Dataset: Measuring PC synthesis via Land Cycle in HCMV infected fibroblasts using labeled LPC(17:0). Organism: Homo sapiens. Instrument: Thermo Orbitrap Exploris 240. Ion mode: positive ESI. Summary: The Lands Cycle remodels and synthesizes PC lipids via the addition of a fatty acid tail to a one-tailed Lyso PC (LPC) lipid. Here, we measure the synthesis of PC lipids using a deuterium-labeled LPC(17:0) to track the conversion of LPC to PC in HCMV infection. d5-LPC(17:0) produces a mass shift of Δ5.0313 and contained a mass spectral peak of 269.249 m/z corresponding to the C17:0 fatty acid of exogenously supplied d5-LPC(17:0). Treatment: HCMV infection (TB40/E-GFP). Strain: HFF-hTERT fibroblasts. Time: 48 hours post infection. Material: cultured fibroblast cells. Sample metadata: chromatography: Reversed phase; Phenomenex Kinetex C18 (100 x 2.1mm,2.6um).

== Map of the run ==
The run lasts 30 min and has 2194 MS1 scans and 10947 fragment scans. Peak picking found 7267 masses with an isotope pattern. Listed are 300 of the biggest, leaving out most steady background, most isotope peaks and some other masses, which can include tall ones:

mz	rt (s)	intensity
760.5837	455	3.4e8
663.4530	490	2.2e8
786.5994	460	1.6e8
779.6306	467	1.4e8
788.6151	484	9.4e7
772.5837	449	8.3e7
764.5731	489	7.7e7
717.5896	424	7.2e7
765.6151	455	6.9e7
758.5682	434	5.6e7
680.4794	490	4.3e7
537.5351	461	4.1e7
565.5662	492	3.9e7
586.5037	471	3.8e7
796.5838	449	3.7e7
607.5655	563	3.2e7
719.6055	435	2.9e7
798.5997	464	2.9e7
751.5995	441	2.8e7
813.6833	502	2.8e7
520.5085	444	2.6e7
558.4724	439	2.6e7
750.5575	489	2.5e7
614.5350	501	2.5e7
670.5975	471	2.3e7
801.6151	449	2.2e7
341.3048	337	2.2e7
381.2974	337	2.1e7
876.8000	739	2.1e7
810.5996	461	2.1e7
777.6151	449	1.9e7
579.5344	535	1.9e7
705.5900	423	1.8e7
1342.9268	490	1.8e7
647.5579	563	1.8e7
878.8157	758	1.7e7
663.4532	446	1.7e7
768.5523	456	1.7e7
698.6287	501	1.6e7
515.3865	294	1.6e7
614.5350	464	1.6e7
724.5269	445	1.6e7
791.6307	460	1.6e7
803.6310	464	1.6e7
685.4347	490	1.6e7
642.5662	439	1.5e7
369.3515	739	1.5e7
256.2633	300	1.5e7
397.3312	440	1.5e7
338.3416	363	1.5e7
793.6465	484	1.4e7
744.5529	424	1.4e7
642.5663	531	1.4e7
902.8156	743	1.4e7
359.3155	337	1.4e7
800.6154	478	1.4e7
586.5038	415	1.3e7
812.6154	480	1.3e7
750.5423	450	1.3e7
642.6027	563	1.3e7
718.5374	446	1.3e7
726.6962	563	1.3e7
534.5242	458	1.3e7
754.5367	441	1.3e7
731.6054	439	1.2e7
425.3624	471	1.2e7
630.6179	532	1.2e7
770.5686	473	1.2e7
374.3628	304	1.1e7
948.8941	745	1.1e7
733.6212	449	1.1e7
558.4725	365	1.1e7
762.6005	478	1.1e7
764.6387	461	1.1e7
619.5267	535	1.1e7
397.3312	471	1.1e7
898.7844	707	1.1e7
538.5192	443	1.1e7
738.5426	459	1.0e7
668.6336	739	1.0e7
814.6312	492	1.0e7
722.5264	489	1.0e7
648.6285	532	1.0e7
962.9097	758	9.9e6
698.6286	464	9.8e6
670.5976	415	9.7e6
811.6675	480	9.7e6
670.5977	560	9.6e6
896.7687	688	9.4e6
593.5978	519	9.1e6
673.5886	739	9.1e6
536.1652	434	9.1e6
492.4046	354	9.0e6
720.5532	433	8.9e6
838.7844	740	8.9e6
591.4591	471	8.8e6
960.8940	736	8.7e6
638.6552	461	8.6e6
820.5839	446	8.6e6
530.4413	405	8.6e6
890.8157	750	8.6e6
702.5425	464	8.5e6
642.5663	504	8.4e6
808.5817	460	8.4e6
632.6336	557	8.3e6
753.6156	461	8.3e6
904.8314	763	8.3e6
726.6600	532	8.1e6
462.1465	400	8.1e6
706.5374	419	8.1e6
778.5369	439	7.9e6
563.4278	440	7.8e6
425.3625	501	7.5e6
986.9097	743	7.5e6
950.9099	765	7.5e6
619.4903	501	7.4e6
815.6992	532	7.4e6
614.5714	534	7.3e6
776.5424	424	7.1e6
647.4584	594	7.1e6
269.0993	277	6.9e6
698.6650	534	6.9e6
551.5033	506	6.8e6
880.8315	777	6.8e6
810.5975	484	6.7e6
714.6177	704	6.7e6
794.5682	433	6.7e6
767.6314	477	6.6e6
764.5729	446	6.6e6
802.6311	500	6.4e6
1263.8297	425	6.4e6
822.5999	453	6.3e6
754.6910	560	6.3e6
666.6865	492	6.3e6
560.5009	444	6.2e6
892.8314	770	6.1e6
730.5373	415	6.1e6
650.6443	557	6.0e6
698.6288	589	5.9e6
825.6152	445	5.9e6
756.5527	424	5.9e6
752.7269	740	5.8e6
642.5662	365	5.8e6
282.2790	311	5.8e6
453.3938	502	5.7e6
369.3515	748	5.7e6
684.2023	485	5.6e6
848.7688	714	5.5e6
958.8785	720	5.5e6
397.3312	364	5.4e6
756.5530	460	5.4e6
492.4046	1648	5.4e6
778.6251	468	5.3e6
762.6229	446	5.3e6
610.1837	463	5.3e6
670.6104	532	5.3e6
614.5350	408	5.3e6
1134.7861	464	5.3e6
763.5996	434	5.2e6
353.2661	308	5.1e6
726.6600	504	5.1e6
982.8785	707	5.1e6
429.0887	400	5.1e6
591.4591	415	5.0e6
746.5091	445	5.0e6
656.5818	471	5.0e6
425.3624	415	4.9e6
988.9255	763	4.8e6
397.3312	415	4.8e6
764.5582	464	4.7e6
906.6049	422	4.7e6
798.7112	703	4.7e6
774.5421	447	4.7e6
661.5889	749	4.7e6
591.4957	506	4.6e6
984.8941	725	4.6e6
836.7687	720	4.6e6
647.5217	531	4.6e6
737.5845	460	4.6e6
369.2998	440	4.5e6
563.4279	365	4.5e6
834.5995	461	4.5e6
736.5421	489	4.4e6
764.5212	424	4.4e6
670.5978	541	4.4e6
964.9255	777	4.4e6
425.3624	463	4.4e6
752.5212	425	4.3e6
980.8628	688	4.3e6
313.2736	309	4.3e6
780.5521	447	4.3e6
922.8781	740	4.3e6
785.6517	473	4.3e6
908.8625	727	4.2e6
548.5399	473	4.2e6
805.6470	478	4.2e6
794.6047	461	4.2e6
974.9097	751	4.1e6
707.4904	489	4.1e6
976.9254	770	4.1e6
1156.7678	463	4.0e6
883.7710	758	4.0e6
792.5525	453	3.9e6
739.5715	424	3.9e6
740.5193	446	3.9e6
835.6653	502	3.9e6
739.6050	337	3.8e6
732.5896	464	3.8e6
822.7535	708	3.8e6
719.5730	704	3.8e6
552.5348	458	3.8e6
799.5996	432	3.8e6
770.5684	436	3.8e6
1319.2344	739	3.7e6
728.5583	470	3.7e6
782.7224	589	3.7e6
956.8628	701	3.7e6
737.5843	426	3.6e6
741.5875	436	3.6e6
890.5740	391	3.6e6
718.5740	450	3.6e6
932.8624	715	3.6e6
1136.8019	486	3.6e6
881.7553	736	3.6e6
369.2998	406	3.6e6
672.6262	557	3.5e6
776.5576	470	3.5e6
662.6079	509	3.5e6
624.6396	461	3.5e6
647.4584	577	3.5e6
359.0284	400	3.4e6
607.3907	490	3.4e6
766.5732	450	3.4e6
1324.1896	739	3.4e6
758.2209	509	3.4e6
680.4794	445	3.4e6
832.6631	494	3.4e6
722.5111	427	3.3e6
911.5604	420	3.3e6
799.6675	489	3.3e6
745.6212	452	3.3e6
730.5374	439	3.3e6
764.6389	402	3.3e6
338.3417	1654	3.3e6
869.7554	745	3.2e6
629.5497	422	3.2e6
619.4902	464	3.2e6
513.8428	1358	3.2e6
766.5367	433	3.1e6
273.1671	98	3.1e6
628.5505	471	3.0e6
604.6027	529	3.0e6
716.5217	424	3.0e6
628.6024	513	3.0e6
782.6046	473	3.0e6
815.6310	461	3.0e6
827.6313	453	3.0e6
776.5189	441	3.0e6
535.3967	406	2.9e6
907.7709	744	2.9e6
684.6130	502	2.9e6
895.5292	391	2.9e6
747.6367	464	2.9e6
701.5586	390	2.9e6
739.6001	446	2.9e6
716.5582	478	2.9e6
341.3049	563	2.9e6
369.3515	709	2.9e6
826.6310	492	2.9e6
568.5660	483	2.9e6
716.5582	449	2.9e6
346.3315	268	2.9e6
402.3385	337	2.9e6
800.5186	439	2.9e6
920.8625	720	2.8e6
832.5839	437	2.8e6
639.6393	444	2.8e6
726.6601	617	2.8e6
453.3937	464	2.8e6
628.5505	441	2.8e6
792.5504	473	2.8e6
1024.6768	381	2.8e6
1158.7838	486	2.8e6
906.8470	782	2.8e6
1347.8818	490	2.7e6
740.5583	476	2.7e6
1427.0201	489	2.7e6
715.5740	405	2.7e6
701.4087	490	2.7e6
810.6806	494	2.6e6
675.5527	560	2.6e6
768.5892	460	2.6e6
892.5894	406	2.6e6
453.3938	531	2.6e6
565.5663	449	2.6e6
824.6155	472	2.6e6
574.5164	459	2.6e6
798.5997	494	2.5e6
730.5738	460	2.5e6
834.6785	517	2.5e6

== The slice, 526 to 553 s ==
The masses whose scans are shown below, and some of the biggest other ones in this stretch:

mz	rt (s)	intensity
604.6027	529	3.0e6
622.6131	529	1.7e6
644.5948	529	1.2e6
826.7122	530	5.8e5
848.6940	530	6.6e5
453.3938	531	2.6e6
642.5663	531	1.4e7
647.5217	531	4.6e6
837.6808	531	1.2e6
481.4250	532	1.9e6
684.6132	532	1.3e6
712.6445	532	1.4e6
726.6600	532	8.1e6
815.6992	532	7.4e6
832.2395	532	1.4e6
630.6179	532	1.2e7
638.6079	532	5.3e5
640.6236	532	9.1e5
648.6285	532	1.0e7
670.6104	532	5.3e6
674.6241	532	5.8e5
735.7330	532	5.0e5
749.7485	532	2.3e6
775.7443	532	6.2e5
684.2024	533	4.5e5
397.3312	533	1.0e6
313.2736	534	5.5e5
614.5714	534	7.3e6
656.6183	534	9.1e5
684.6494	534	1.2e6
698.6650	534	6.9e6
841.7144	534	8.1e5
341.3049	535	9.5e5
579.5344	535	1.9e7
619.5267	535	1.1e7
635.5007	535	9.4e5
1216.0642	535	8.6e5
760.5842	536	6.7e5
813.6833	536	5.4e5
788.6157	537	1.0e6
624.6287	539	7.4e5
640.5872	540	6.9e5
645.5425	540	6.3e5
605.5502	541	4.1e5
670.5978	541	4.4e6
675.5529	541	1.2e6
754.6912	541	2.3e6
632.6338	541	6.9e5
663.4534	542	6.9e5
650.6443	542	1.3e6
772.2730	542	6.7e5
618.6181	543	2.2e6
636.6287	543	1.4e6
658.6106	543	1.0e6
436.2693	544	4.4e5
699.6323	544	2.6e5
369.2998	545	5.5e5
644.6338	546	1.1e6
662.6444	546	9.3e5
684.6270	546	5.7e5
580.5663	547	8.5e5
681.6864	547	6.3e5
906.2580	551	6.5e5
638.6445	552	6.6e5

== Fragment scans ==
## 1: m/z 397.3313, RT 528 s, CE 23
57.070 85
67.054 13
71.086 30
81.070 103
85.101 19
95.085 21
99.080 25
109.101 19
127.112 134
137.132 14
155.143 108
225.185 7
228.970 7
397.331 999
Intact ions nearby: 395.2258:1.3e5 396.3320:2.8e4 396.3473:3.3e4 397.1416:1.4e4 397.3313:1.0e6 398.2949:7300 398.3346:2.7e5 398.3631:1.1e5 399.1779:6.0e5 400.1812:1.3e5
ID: The ion is C24H45O4+. May be an in-source fragment.

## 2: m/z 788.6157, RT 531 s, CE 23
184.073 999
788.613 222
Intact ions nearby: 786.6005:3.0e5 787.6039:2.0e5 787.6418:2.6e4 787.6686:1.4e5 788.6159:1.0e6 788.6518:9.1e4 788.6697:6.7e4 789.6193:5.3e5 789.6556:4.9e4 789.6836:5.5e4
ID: [M+H]+ of PC 36:1, C44H86NO8P.

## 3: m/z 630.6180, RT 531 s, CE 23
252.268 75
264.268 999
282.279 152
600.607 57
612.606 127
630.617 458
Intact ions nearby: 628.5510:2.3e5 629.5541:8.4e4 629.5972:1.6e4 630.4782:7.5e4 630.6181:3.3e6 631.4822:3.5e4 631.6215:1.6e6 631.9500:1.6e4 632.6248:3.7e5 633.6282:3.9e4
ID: The ion is C42H80NO2+.

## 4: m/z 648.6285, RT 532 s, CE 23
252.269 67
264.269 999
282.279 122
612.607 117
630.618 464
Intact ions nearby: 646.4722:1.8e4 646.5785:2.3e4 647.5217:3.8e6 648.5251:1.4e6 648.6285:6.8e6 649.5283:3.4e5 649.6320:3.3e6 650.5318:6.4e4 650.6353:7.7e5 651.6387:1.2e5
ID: Cer 18:1;O2/24:1, C42H81NO3, [M+H]+; ceramide by its class-specific fragments.

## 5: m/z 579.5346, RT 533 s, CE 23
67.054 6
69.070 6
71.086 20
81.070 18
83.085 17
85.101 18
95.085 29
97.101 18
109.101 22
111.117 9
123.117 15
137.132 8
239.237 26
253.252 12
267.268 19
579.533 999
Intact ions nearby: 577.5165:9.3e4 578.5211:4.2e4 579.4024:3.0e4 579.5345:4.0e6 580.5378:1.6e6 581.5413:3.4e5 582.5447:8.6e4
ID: The ion is C37H71O4+.

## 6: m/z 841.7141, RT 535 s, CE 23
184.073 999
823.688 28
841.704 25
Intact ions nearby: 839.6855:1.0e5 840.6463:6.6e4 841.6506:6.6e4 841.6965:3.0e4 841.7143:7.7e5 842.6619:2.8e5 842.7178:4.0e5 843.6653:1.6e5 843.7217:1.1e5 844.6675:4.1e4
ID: [M+H]+ of SM 44:2;O2, C49H97N2O6P.

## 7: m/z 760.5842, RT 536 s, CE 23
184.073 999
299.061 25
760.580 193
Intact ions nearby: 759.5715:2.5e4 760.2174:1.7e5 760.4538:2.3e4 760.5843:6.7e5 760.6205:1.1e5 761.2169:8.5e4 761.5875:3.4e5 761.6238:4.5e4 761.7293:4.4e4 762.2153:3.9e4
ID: PC 34:1, C42H82NO8P, [M+H]+; phosphatidylcholine by its class-specific fragments.

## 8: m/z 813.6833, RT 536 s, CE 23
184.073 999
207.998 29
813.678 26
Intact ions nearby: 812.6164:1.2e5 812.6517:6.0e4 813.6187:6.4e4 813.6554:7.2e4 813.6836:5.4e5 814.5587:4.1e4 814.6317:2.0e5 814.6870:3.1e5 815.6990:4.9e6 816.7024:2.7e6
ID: Lipid: SM 42:2;O2 (C47H93N2O6P, [M+H]+).

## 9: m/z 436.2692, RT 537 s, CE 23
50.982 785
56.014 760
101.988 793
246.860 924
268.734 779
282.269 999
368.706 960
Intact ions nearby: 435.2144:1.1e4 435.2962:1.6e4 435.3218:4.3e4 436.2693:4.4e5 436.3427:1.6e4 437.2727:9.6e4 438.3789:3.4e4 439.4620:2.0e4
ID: Best ion formula, uncertain: C24H38NO6+. This scan alone may not settle the call. Much of the strong signal is not assigned to this ion.

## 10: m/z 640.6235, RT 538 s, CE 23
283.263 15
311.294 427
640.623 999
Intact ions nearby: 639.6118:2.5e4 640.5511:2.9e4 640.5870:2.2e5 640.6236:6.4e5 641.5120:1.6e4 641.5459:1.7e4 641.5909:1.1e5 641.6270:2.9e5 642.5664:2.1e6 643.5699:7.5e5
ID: Best ion formula, uncertain: C40H82NO4+.

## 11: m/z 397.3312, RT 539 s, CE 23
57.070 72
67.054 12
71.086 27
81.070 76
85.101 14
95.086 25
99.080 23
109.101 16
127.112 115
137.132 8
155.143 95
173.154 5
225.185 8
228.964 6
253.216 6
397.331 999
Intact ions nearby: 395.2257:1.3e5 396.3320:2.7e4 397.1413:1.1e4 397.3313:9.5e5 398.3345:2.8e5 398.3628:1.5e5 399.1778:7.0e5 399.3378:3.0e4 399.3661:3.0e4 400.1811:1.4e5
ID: The ion is C24H45O4+. May be an in-source fragment.

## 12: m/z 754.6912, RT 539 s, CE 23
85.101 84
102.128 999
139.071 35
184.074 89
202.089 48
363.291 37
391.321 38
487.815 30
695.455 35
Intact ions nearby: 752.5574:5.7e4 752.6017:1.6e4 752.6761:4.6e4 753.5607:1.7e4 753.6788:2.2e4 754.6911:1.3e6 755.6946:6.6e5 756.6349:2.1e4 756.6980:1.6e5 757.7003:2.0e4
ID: The ion is C46H92NO6+.

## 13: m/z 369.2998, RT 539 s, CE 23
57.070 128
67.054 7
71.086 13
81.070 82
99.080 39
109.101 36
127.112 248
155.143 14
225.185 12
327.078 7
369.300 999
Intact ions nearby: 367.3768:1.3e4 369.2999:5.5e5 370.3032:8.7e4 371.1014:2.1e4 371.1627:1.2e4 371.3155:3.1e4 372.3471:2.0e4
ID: The ion is C22H41O4+. May be an in-source fragment.

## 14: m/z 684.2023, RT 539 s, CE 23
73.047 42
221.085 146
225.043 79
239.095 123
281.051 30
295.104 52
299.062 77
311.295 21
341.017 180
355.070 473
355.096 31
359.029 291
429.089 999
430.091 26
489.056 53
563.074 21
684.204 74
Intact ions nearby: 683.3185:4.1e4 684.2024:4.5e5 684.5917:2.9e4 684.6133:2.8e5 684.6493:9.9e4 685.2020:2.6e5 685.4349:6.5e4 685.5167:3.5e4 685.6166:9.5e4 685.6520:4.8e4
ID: Reads as siloxane background ion. The spectrum may be mixed.

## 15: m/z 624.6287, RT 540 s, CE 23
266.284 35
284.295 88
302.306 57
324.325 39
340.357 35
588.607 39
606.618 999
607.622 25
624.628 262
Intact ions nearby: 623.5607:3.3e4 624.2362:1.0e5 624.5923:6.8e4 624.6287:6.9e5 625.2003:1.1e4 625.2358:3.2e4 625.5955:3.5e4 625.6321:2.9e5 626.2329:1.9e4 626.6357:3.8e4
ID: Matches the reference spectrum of Cer 40:0;O2: C40H81NO3, ion [M+H]+.

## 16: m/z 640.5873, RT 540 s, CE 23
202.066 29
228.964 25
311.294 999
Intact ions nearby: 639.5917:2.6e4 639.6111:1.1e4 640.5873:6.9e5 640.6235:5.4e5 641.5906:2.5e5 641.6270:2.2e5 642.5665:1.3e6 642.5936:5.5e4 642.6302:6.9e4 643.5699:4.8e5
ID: The ion is C39H78NO5+.

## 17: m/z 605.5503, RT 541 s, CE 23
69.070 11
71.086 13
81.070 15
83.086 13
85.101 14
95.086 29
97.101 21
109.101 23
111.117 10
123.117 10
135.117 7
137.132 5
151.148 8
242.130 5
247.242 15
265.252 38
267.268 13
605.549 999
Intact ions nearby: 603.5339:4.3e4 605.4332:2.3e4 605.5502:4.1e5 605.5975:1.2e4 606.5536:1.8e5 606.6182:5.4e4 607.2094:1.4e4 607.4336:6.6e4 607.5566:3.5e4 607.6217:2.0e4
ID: Likely formula C39H74O5 ([M+H-H2O]+, ion C39H73O4+).

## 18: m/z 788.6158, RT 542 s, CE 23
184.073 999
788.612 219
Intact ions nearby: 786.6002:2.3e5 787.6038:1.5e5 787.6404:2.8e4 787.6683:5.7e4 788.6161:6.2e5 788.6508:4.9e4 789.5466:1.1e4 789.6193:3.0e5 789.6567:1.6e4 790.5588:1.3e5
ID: Lipid: PC 36:1 (C44H86NO8P, [M+H]+). Sum composition; the individual chains are not resolved.

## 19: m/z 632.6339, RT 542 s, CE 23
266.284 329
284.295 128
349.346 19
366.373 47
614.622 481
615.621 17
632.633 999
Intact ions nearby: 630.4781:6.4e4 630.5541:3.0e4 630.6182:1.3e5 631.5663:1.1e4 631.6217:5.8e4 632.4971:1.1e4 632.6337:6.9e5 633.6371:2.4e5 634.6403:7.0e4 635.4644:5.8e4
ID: The ion is C42H82NO2+.

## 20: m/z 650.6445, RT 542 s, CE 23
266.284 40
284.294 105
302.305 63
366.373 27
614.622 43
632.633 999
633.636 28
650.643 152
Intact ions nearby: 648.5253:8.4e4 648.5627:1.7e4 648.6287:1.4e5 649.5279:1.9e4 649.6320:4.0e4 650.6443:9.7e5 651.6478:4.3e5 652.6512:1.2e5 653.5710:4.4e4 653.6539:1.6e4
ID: Tentatively the lipid Cer 42:1;O2 (C42H83NO3, [M+H]+).

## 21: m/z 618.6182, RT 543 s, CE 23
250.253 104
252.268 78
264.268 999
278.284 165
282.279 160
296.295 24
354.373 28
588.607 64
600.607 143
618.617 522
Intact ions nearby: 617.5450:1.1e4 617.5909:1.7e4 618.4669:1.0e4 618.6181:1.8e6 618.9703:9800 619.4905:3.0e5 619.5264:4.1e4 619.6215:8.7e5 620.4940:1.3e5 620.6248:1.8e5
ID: The ion is C41H80NO2+. Class: Sphingolipids.

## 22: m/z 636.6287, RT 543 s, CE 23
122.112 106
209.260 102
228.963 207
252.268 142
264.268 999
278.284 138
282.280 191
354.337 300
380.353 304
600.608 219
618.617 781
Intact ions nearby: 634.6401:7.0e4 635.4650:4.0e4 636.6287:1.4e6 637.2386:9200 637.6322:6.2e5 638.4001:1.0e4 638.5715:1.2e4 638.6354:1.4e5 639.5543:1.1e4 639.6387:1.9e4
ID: Fragments are those of a ceramide. Mass fits Cer 18:1;O2/23:0, C41H81NO3, as [M+H]+.

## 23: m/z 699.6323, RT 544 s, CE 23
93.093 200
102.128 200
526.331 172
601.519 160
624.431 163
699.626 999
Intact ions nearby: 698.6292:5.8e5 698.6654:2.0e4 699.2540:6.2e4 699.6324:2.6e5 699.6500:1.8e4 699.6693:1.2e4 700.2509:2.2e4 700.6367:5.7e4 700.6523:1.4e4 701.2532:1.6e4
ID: Best ion formula, uncertain: C42H84NO6+. The selected precursor is its M+1 isotope peak.

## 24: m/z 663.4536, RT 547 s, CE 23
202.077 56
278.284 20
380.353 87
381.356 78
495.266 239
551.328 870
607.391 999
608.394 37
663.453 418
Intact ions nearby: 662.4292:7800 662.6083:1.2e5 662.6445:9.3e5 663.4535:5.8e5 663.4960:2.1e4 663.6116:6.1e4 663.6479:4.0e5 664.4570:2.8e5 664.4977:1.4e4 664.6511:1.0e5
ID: Likely Tris(2,4-di-tert-butylphenyl)phosphate, CC(C)(C)c1ccc(OP(=O)(Oc2ccc(C(C)(C)C)cc2C(C)(C)C)Oc2ccc(C(C)(C)C)cc2C(C)(C)C)c(C(C)(C)C)c1 (C42H63O4P, [M+H]+).
Candidates for C42H63O4P [M+H]+, with the chance of each: Tris(2,4-di-tert-butylphenyl)phosphate, CC(C)(C)c1ccc(OP(=O)(Oc2ccc(C(C)(C)C)cc2C(C)(C)C)Oc2ccc(C(C)(C)C)cc2C(C)(C)C)c(C(C)(C)C)c1, p=78%; none of these, p=22%

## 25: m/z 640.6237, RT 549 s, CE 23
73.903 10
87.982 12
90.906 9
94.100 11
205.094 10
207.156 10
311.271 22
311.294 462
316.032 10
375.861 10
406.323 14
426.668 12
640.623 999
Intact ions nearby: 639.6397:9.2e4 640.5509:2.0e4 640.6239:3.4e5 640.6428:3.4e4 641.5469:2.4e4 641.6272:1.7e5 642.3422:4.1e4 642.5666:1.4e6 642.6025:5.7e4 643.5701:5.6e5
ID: Ranked ion formulas (unconfirmed): C40H82NO4+ 0.31.

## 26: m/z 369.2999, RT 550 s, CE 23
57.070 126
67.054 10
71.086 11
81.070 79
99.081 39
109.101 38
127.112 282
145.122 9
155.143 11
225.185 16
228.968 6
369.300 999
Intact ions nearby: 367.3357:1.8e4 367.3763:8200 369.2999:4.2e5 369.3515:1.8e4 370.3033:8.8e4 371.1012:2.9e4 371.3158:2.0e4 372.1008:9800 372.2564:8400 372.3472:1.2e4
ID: The ion is C22H41O4+. Class: Fatty Acyls. May be an in-source fragment.

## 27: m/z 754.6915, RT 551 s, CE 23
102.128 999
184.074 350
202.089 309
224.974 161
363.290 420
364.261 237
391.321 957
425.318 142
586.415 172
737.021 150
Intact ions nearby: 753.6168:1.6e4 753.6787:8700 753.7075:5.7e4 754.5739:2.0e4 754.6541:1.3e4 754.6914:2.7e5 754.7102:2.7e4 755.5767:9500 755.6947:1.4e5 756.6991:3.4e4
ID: Ranked ion formulas (unconfirmed): C46H92NO6+ 0.71.

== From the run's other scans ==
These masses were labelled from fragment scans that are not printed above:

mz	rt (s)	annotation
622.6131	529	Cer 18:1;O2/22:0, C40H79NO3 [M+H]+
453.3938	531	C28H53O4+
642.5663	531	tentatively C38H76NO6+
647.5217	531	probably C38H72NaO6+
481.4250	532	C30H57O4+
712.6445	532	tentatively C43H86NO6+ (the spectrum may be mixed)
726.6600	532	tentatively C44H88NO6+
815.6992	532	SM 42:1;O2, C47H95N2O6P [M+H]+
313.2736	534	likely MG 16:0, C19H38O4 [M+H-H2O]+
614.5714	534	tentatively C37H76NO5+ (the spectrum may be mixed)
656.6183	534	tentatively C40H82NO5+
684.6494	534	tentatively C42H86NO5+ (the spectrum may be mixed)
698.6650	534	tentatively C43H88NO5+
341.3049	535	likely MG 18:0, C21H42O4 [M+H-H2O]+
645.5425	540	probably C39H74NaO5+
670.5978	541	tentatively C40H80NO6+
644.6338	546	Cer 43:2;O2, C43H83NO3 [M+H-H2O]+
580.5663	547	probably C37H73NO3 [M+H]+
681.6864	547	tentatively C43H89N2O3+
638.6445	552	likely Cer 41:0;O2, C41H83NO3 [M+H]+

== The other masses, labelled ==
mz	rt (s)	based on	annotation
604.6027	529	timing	probably [M+H-H2O]+ of the molecule that gives 622.6131 (Cer 18:1;O2/22:0)
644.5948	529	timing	probably [M+Na]+ of the molecule that gives 622.6131 (Cer 18:1;O2/22:0)
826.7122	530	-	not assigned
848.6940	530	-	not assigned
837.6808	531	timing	probably [M+Na]+ of the molecule that gives 815.6992 (SM 42:1;O2)
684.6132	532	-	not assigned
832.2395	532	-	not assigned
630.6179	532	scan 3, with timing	probably [M+H-H2O]+ of the molecule that gives 648.6285 (Cer 18:1;O2/24:1)
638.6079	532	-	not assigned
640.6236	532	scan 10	tentatively C40H82NO4+
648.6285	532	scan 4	Cer 18:1;O2/24:1, C42H81NO3 [M+H]+
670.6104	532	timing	probably [M+Na]+ of the molecule that gives 648.6285 (Cer 18:1;O2/24:1)
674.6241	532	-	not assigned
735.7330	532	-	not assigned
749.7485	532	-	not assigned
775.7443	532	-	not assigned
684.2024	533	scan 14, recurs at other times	probably a siloxane background ion (perhaps background, or a peak's tail)
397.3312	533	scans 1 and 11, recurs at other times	C24H45O4+ (perhaps background, or a peak's tail)
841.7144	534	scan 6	SM 44:2;O2, C49H97N2O6P [M+H]+
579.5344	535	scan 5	C37H71O4+
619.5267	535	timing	probably [M+Na]+ of the molecule that gives 614.5714 (tentatively C37H72O5)
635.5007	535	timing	probably [M+K]+ of the molecule that gives 614.5714 (tentatively C37H72O5)
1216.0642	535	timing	probably [2M+Na]+ of the molecule that gives 614.5714 (tentatively C37H72O5)
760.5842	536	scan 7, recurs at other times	PC 34:1, C42H82NO8P [M+H]+ (perhaps background, or a peak's tail)
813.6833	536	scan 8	SM 42:2;O2, C47H93N2O6P [M+H]+
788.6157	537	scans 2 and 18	PC 36:1, C44H86NO8P [M+H]+
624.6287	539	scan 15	putatively Cer 40:0;O2, C40H81NO3 [M+H]+
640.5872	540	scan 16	C39H78NO5+
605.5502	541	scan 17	probably C39H74O5 [M+H-H2O]+
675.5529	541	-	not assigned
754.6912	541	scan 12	C46H92NO6+
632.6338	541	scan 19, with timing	probably [M+H-H2O]+ of the molecule that gives 650.6443 (tentatively Cer 42:1;O2)
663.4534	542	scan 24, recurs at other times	likely Tris(2,4-di-tert-butylphenyl)phosphate, C42H63O4P [M+H]+, usually a lab contaminant (perhaps background, or a peak's tail)
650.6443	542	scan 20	tentatively Cer 42:1;O2, C42H83NO3 [M+H]+
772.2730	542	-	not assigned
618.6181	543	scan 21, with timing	probably [M+H-H2O]+ of the molecule that gives 636.6287 (Cer 18:1;O2/23:0)
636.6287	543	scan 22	Cer 18:1;O2/23:0, C41H81NO3 [M+H]+
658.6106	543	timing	probably [M+Na]+ of the molecule that gives 636.6287 (Cer 18:1;O2/23:0)
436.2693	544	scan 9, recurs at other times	tentatively C24H38NO6+ (the spectrum may be mixed) (perhaps background, or a peak's tail)
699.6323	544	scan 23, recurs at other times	perhaps an isotope peak of C42H84NO6+ (perhaps background, or a peak's tail)
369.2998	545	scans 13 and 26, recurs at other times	C22H41O4+ (perhaps background, or a peak's tail)
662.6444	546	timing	probably [M+H]+ of the molecule that gives 644.6338 (Cer 43:2;O2)
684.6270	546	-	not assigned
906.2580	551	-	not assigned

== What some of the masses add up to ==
- At 529 s, 3 masses probably come from one molecule, Cer 18:1;O2/22:0 (C40H79NO3): 622.6131 [M+H]+, 644.5948 [M+Na]+ and 604.6027 [M+H-H2O]+.
- At 532 s, 2 masses probably come from one molecule, SM 42:1;O2 (C47H95N2O6P): 815.6992 [M+H]+ and 837.6808 [M+Na]+.
- At 532 s, 3 masses probably come from one molecule, Cer 18:1;O2/24:1 (C42H81NO3): 648.6285 [M+H]+, 670.6104 [M+Na]+ and 630.6179 [M+H-H2O]+.
- At 534 s, 4 masses probably come from one molecule, C37H72O5: 614.5714 [M+NH4]+, 619.5267 [M+Na]+, 635.5007 [M+K]+ and 1216.0642 [2M+Na]+.
- At 542 s, 2 masses probably come from one molecule, tentatively Cer 42:1;O2 (C42H83NO3): 650.6443 [M+H]+ and 632.6338 [M+H-H2O]+.
- At 543 s, 3 masses probably come from one molecule, Cer 18:1;O2/23:0 (C41H81NO3): 636.6287 [M+H]+, 658.6106 [M+Na]+ and 618.6181 [M+H-H2O]+.
- At 546 s, 2 masses probably come from one molecule, Cer 43:2;O2 (C43H83NO3): 644.6338 [M+H-H2O]+ and 662.6444 [M+H]+.